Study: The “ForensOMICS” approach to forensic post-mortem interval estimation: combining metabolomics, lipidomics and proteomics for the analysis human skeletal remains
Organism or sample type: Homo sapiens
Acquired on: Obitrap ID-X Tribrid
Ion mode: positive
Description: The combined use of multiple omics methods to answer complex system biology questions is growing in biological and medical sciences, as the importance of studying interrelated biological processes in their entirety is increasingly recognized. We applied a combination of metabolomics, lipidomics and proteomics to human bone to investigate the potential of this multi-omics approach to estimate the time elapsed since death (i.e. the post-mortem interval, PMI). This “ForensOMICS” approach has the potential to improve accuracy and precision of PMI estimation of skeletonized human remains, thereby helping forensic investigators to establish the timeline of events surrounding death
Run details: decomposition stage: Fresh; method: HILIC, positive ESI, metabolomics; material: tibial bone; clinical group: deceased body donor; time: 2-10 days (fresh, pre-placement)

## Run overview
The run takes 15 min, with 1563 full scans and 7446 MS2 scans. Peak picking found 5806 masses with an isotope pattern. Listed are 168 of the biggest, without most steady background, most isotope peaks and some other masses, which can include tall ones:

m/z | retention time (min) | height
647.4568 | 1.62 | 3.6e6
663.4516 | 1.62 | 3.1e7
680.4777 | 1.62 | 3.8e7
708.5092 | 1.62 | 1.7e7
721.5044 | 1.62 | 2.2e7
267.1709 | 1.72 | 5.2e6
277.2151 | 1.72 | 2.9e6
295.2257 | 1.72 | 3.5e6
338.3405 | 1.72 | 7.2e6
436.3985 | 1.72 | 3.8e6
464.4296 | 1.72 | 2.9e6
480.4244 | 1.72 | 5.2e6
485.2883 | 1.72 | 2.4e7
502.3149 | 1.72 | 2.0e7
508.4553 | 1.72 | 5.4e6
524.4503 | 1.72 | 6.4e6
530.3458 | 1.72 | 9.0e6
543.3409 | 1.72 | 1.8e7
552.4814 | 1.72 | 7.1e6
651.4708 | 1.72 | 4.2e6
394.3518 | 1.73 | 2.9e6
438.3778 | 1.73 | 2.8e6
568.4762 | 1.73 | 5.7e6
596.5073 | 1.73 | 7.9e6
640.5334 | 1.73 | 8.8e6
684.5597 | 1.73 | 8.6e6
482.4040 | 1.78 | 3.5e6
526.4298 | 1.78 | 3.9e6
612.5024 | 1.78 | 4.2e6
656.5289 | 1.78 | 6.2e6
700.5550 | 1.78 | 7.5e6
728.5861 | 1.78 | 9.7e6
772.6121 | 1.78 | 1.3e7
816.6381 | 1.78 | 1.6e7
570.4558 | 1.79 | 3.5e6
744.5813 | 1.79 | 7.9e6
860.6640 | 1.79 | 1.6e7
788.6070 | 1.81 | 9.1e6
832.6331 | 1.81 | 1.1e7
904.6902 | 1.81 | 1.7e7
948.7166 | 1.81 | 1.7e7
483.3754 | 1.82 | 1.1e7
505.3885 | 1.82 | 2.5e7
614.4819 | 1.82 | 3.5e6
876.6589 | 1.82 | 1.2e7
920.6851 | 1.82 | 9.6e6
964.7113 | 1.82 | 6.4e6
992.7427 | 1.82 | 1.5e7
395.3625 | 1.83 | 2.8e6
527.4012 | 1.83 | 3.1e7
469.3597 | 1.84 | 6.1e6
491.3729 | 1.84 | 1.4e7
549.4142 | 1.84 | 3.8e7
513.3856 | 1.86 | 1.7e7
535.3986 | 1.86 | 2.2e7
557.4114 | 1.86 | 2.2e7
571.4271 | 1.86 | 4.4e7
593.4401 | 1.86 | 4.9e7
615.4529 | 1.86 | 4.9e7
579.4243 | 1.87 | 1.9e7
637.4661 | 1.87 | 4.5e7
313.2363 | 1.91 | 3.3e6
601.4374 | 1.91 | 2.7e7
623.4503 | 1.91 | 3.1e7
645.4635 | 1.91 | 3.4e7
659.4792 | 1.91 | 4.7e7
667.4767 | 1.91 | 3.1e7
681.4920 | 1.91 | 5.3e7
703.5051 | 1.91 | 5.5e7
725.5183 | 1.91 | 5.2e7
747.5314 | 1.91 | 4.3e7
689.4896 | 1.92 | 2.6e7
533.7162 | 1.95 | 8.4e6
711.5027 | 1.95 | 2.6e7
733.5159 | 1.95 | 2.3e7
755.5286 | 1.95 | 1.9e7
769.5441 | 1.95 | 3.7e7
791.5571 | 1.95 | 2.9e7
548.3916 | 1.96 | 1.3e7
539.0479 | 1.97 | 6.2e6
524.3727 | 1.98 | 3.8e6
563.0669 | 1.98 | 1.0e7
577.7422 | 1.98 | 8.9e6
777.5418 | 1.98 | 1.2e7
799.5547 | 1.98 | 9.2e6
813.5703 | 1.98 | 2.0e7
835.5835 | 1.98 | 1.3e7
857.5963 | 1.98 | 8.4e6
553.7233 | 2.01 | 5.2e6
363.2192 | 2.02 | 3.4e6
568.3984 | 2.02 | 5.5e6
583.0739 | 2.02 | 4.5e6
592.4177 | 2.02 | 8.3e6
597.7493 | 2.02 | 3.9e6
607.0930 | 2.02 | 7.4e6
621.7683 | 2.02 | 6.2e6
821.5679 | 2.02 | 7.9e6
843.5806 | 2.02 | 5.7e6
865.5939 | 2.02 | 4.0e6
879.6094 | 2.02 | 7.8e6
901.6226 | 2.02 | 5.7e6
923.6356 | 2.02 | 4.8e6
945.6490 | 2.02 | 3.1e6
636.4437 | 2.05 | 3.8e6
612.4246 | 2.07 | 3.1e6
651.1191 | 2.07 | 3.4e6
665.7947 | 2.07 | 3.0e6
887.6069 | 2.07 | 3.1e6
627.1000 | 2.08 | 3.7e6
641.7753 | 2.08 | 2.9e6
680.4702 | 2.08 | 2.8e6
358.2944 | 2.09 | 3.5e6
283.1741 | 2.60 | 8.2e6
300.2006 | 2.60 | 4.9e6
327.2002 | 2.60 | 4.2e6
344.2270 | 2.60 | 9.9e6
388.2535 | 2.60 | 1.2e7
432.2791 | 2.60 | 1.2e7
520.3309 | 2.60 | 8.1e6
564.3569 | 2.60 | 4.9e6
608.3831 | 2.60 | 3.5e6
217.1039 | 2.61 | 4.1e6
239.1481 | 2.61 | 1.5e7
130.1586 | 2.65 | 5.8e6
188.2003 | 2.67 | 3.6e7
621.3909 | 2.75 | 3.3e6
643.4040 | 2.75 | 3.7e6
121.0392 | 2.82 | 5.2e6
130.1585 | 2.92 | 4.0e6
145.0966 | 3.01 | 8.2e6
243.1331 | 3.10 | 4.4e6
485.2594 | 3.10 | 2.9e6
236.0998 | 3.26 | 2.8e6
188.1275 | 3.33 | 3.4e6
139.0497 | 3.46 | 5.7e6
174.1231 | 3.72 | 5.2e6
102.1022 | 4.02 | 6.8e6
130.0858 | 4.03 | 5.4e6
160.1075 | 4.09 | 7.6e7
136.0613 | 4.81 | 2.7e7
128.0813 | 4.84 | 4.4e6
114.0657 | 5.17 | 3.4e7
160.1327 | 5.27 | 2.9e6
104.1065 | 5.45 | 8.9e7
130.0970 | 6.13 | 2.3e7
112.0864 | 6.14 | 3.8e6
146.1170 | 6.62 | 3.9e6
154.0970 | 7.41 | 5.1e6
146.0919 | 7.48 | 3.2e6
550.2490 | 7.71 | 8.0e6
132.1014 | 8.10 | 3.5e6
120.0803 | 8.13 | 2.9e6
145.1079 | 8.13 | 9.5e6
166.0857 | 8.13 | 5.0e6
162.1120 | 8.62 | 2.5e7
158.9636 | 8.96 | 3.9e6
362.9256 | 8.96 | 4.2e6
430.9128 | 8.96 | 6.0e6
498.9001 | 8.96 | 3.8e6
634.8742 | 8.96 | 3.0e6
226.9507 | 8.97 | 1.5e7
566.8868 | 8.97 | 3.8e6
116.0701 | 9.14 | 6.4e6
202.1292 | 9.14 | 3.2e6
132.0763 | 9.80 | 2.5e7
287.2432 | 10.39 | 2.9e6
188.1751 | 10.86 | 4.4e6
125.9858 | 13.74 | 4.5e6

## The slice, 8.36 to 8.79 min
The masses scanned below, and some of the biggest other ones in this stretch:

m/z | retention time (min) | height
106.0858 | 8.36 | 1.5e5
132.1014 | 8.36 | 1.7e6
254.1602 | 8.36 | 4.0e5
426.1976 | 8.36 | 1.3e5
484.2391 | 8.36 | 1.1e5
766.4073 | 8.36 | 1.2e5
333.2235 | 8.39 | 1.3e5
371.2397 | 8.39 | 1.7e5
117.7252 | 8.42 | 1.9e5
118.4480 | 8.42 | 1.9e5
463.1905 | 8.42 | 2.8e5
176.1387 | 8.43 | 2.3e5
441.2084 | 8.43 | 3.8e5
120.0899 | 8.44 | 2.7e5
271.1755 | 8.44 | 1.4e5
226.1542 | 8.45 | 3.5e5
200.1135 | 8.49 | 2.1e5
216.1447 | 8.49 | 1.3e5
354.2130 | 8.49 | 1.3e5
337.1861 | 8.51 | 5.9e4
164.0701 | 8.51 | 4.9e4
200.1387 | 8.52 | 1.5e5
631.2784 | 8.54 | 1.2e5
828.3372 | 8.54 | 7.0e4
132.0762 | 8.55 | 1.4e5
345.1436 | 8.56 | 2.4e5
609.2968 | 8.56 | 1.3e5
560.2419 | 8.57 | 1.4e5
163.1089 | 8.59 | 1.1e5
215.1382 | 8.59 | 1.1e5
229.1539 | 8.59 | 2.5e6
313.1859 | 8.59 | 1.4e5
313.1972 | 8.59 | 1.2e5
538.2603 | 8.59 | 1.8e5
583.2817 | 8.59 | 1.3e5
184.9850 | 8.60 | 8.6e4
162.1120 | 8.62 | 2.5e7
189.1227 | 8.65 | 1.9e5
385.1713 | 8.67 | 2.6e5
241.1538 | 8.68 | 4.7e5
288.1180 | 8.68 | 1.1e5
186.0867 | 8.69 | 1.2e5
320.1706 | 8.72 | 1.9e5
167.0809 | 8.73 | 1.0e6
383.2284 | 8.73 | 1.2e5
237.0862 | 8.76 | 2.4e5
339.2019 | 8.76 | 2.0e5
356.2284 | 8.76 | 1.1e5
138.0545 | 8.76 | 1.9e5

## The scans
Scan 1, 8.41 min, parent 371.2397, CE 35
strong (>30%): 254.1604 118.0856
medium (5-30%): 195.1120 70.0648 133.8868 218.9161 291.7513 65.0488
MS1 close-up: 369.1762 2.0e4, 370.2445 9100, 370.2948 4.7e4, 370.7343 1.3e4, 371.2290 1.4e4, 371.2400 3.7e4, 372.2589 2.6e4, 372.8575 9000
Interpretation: No formula scored well. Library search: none.

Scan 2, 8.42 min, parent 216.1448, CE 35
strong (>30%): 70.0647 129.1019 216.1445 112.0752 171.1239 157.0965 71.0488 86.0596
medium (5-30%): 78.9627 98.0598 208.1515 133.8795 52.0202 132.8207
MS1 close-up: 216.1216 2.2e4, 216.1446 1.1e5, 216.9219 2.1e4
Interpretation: C8H18N5O2+; most likely C8H17N5O2 as [M+H]+. No structure assigned. Likely class: Carboxylic acids and derivatives.
Peak assignments:
- 70.0647 C4H8N+
- 71.0488 C4H7O+
- 86.0596 C4H8NO+
- 98.0598 C5H8NO+
- 112.0752 C6H10NO+
- 129.1019 C6H13N2O+
- 157.0965 C7H13N2O2+
- 171.1239 C7H15N4O+
- 216.1445 C8H18N5O2+ precursor
Possible structures for C8H17N5O2 [M+H]+ (probability):
- CNC(=O)C(CCCNC(=N)N)NC=O (in silico) 0.12
- 2-acetamido-5-(diaminomethylideneamino)pentanamide, CC(=O)NC(CCCN=C(N)N)C(N)=O 0.11
- not listed 0.77

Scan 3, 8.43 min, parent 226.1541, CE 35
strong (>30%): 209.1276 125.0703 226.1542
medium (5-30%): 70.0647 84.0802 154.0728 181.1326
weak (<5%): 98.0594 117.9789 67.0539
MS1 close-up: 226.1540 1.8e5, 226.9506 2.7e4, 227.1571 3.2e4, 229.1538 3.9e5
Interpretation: C11H20N3O2+; most likely C11H19N3O2 as [M+H]+. No structure assigned. Likely class: Carboxylic acids and derivatives.
Peak assignments:
- 70.0647 C4H8N+
- 84.0802 C5H10N+
- 98.0594 C5H8NO+
- 125.0703 C6H9N2O+
- 154.0728 C7H10N2O2+•
- 181.1326 C10H17N2O+
- 209.1276 C11H17N2O2+
- 226.1542 C11H20N3O2+ precursor

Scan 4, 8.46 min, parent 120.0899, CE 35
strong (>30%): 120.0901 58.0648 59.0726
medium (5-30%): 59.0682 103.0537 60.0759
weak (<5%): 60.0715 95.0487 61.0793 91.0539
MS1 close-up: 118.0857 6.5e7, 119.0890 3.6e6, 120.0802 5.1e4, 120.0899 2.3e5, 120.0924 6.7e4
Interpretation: No formula scored well. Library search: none.

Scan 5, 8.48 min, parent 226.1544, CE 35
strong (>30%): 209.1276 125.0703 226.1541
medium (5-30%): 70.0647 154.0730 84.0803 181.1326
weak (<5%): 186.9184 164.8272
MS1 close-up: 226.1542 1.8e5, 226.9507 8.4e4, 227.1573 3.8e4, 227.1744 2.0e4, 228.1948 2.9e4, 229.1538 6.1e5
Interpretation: C11H20N3O2+; most likely C11H19N3O2 as [M+H]+. No structure assigned. Likely class: Carboxylic acids and derivatives.
Peak assignments:
- 70.0647 C4H8N+
- 84.0803 C5H10N+
- 125.0703 C6H9N2O+
- 154.0730 C7H10N2O2+•
- 181.1326 C10H17N2O+
- 209.1276 C11H17N2O2+
- 226.1541 C11H20N3O2+ precursor

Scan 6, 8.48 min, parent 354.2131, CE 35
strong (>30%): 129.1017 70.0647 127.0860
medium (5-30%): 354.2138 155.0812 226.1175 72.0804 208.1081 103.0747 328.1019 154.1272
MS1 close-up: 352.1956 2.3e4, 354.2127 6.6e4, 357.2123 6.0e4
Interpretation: C16H28N5O4+; most likely C16H27N5O4 as [M+H]+. No structure assigned.
Peak assignments:
- 70.0647 C4H8N+
- 72.0804 C4H10N+
- 103.0747 C5H11O2+
- 127.0860 C6H11N2O+
- 129.1017 C6H13N2O+
- 155.0812 C7H11N2O2+
- 208.1081 C12H16O3+•
- 226.1175 C10H16N3O3+
- 354.2138 C16H28N5O4+ precursor
Possible structures for C16H27N5O4 [M+H]+ (probability):
- CC(NC(=O)C1CCCN1C(=O)CN)C(=O)NCC(=O)N1CCCC1 (in silico) 0.09
- CNC(=O)C1CCCN1C(=O)C(C)NC(=O)C1CCCN1C(=O)CN (in silico) 0.03
- not listed 0.88

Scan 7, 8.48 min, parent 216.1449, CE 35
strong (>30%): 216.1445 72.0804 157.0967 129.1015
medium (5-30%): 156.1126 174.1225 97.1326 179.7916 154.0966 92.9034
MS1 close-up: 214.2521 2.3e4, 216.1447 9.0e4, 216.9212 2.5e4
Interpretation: C8H18N5O2+; most likely C8H17N5O2 as [M+H]+. No structure assigned. Likely class: Carboxylic acids and derivatives.
Peak assignments:
- 72.0804 C4H10N+
- 129.1015 C6H13N2O+
- 154.0966 C7H12N3O+
- 156.1126 C7H14N3O+
- 157.0967 C7H13N2O2+
- 174.1225 C7H16N3O2+
- 216.1445 C8H18N5O2+ precursor
Possible structures for C8H17N5O2 [M+H]+ (probability):
- N-[4-(diaminomethylideneamino)butyl]-2-formamidoacetamide, NC(N)=NCCCCNC(=O)CNC=O 0.12
- NCC(=O)NC(C=O)CCCN=C(N)N 0.03
- not listed 0.85

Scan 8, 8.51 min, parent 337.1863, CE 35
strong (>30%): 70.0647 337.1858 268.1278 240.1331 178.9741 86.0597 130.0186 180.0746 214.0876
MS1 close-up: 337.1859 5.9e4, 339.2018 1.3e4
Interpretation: C16H25N4O4+; most likely C16H24N4O4 as [M+H]+. No structure assigned. Likely class: Carboxylic acids and derivatives. A better scan would help confirm this.
Peak assignments:
- 70.0647 C4H8N+
- 86.0597 C4H8NO+
- 240.1331 C11H18N3O3+
- 268.1278 C12H18N3O4+
- 337.1858 C16H25N4O4+ precursor

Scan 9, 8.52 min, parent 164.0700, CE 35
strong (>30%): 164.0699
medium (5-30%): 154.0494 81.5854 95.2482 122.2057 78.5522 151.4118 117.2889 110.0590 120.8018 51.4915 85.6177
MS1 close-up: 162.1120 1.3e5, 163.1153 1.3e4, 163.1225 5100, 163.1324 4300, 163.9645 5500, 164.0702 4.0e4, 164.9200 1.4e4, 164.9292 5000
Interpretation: Ion formula probably C9H10NO2+. A better scan would help confirm this.

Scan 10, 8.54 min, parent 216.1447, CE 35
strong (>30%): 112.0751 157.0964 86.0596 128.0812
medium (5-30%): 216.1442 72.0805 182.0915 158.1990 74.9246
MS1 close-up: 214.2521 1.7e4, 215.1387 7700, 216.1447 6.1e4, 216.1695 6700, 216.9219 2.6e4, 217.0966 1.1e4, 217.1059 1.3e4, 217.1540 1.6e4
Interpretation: C8H18N5O2+; most likely C8H17N5O2 as [M+H]+. No structure assigned. Likely class: Carboxylic acids and derivatives.
Peak assignments:
- 72.0805 C4H10N+
- 86.0596 C4H8NO+
- 112.0751 C6H10NO+
- 128.0812 C5H10N3O+
- 157.0964 C7H13N2O2+
- 216.1442 C8H18N5O2+ precursor
Possible structures for C8H17N5O2 [M+H]+ (probability):
- CC(NC(=O)CCCN=C(N)N)C(N)=O (in silico) 0.22
- not listed 0.78

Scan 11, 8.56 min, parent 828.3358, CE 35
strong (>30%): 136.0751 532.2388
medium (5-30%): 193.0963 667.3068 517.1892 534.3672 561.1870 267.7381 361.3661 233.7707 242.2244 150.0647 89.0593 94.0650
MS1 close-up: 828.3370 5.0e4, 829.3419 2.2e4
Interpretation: No formula scored well. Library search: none.

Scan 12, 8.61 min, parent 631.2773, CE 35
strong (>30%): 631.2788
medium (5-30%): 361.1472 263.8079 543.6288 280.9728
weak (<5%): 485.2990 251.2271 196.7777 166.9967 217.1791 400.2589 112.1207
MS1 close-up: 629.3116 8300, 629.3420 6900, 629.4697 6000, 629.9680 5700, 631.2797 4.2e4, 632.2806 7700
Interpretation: Ion formula probably C26H40N8NaO9+. This ion alone may not settle the call.

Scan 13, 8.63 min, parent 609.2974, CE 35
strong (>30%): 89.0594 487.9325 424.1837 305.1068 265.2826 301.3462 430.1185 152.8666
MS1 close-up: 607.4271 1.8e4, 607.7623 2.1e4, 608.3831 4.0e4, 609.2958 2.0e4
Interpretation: Ion formula probably C26H41N8O9+. A better scan would help confirm this.

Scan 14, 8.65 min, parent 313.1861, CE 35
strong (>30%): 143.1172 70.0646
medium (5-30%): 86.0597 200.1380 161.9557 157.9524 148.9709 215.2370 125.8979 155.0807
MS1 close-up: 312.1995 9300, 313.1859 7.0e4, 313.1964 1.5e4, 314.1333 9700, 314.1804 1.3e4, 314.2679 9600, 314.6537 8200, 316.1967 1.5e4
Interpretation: C14H25N4O4+; most likely C14H24N4O4 as [M+H]+. No structure assigned. Likely class: Carboxylic acids and derivatives.
Peak assignments:
- 70.0646 C4H8N+
- 86.0597 C4H8NO+
- 143.1172 C7H15N2O+
- 155.0807 C7H11N2O2+
- 200.1380 C9H18N3O2+

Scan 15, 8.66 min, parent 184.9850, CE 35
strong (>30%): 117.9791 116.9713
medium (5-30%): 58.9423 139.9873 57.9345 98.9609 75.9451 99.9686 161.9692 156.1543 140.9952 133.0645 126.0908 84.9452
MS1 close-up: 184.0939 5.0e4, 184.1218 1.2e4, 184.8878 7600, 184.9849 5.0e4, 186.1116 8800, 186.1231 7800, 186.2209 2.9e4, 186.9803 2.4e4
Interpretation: Reads as inorganic or metal-containing ion.

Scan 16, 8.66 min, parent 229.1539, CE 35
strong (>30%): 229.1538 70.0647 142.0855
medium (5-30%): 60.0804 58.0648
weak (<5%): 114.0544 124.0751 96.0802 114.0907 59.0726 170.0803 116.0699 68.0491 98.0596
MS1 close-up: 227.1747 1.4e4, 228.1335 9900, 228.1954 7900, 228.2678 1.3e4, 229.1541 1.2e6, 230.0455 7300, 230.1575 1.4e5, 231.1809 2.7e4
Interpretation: [M]+ of C11H21N2O3, probably Tmap, CC(C(=O)N1CCCC1C(=O)[O-])[N+](C)(C)C. Likely class: Carboxylic acids and derivatives.
Peak assignments:
- 58.0648 C3H8N+
- 60.0804 C3H10N+ protonated trimethylamine
- 70.0647 C4H8N+ pyrrolinium (proline/pyrrolidine immonium)
- 96.0802 C6H10N+
- 114.0544 C5H8NO2+
- 114.0907 C6H12NO+
- 124.0751 C7H10NO+
- 142.0855 C7H12NO2+
- 229.1538 C11H21N2O3+ precursor
Possible structures for C11H20N2O3 [M]+ (probability):
- Tmap, CC(C(=O)N1CCCC1C(=O)[O-])[N+](C)(C)C 0.70
- not listed 0.30

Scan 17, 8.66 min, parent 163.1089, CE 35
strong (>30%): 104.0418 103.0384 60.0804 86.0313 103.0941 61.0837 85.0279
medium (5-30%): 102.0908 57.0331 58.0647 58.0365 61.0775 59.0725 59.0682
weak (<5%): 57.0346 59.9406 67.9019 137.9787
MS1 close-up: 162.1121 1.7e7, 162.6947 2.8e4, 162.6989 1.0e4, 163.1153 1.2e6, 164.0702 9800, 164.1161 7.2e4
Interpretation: No formula scored well. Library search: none. The spectrum may be mixed.

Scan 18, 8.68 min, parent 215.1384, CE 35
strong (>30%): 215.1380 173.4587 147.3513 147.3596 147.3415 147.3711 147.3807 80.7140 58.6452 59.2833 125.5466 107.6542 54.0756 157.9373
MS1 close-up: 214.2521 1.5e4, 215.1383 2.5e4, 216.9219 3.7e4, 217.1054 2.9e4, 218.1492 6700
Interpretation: Composition C10H19N2O3+; not identified further. A better scan would help confirm this. Much of the strong signal is not assigned to this ion.

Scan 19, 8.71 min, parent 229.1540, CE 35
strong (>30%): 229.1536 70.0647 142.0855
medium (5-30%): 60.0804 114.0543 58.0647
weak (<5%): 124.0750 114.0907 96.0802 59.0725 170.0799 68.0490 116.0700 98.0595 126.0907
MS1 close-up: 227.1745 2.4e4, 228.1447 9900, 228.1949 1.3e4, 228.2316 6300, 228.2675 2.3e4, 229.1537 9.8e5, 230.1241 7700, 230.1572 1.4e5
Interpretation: Tentatively Tmap, CC(C(=O)N1CCCC1C(=O)[O-])[N+](C)(C)C (C11H21N2O3, [M]+). Likely class: Carboxylic acids and derivatives.
Peak assignments:
- 58.0647 C3H8N+
- 60.0804 C3H10N+
- 70.0647 C4H8N+
- 96.0802 C6H10N+
- 114.0543 C5H8NO2+
- 114.0907 C6H12NO+
- 124.0750 C7H10NO+
- 142.0855 C7H12NO2+
- 229.1536 C11H21N2O3+ precursor
Possible structures for C11H20N2O3 [M]+ (probability):
- Tmap, CC(C(=O)N1CCCC1C(=O)[O-])[N+](C)(C)C 0.70
- not listed 0.30

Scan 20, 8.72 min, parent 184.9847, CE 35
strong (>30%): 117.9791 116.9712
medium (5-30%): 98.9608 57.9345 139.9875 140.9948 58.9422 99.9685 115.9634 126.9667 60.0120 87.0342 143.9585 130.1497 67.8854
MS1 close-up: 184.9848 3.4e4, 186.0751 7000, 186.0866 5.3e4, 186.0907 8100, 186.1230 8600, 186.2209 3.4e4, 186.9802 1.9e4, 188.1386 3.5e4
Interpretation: Reads as inorganic or metal-containing ion.

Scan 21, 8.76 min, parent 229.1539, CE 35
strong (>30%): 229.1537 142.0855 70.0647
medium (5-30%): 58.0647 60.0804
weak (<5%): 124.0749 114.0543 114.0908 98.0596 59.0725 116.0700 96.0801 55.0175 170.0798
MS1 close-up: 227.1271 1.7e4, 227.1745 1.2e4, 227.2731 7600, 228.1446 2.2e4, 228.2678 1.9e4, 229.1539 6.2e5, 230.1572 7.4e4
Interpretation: Composition C11H21N2O3+; not identified further. Likely class: Carboxylic acids and derivatives.
Peak assignments:
- 58.0647 C3H8N+
- 60.0804 C3H10N+
- 70.0647 C4H8N+
- 98.0596 C5H8NO+
- 114.0543 C5H8NO2+
- 114.0908 C6H12NO+
- 124.0749 C7H10NO+
- 142.0855 C7H12NO2+
- 229.1537 C11H21N2O3+ precursor

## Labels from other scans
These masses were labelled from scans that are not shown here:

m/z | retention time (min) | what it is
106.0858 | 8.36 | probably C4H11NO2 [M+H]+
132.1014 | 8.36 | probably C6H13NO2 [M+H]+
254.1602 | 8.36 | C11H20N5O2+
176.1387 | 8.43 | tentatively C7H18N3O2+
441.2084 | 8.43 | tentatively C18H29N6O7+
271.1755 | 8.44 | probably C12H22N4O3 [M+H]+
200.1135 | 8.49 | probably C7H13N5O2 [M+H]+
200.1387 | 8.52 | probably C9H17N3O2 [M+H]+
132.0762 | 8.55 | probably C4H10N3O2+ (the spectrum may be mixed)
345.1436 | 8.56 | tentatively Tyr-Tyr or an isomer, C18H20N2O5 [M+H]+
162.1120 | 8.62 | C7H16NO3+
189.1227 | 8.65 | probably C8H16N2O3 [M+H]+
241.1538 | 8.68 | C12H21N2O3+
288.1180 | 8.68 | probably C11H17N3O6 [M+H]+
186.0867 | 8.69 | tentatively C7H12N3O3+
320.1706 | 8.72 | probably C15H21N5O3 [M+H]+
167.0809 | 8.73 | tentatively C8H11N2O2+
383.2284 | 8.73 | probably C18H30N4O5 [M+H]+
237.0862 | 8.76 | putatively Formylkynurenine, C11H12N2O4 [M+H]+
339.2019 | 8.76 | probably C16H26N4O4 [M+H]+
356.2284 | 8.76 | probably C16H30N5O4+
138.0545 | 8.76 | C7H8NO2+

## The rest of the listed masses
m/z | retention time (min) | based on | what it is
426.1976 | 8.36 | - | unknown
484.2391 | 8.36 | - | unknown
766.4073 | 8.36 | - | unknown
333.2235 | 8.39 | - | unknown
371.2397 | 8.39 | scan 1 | unknown
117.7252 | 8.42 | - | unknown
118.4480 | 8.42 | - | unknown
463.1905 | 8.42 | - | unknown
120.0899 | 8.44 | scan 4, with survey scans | probably an isotope peak of 118.0857
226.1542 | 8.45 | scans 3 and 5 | probably C11H19N3O2 [M+H]+
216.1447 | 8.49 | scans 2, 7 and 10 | probably C8H17N5O2 [M+H]+
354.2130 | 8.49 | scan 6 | probably C16H27N5O4 [M+H]+
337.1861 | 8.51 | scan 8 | probably C16H24N4O4 [M+H]+
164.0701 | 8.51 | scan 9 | tentatively C9H10NO2+
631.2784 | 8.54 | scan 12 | tentatively C26H40N8NaO9+
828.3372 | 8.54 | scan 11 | unknown
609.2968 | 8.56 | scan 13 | tentatively C26H41N8O9+
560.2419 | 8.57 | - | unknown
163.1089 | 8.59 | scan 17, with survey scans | probably an isotope peak of 162.1120
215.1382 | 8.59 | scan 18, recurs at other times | probably C10H19N2O3+ (the spectrum may be mixed) (perhaps background, or a peak's tail)
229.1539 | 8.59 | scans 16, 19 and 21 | likely Tmap, C11H21N2O3 [M]+
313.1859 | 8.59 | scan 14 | probably C14H24N4O4 [M+H]+
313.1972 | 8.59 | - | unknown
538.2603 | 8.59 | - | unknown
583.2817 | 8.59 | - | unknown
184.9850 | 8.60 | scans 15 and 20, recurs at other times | probably an inorganic or metal-containing ion (perhaps background, or a peak's tail)
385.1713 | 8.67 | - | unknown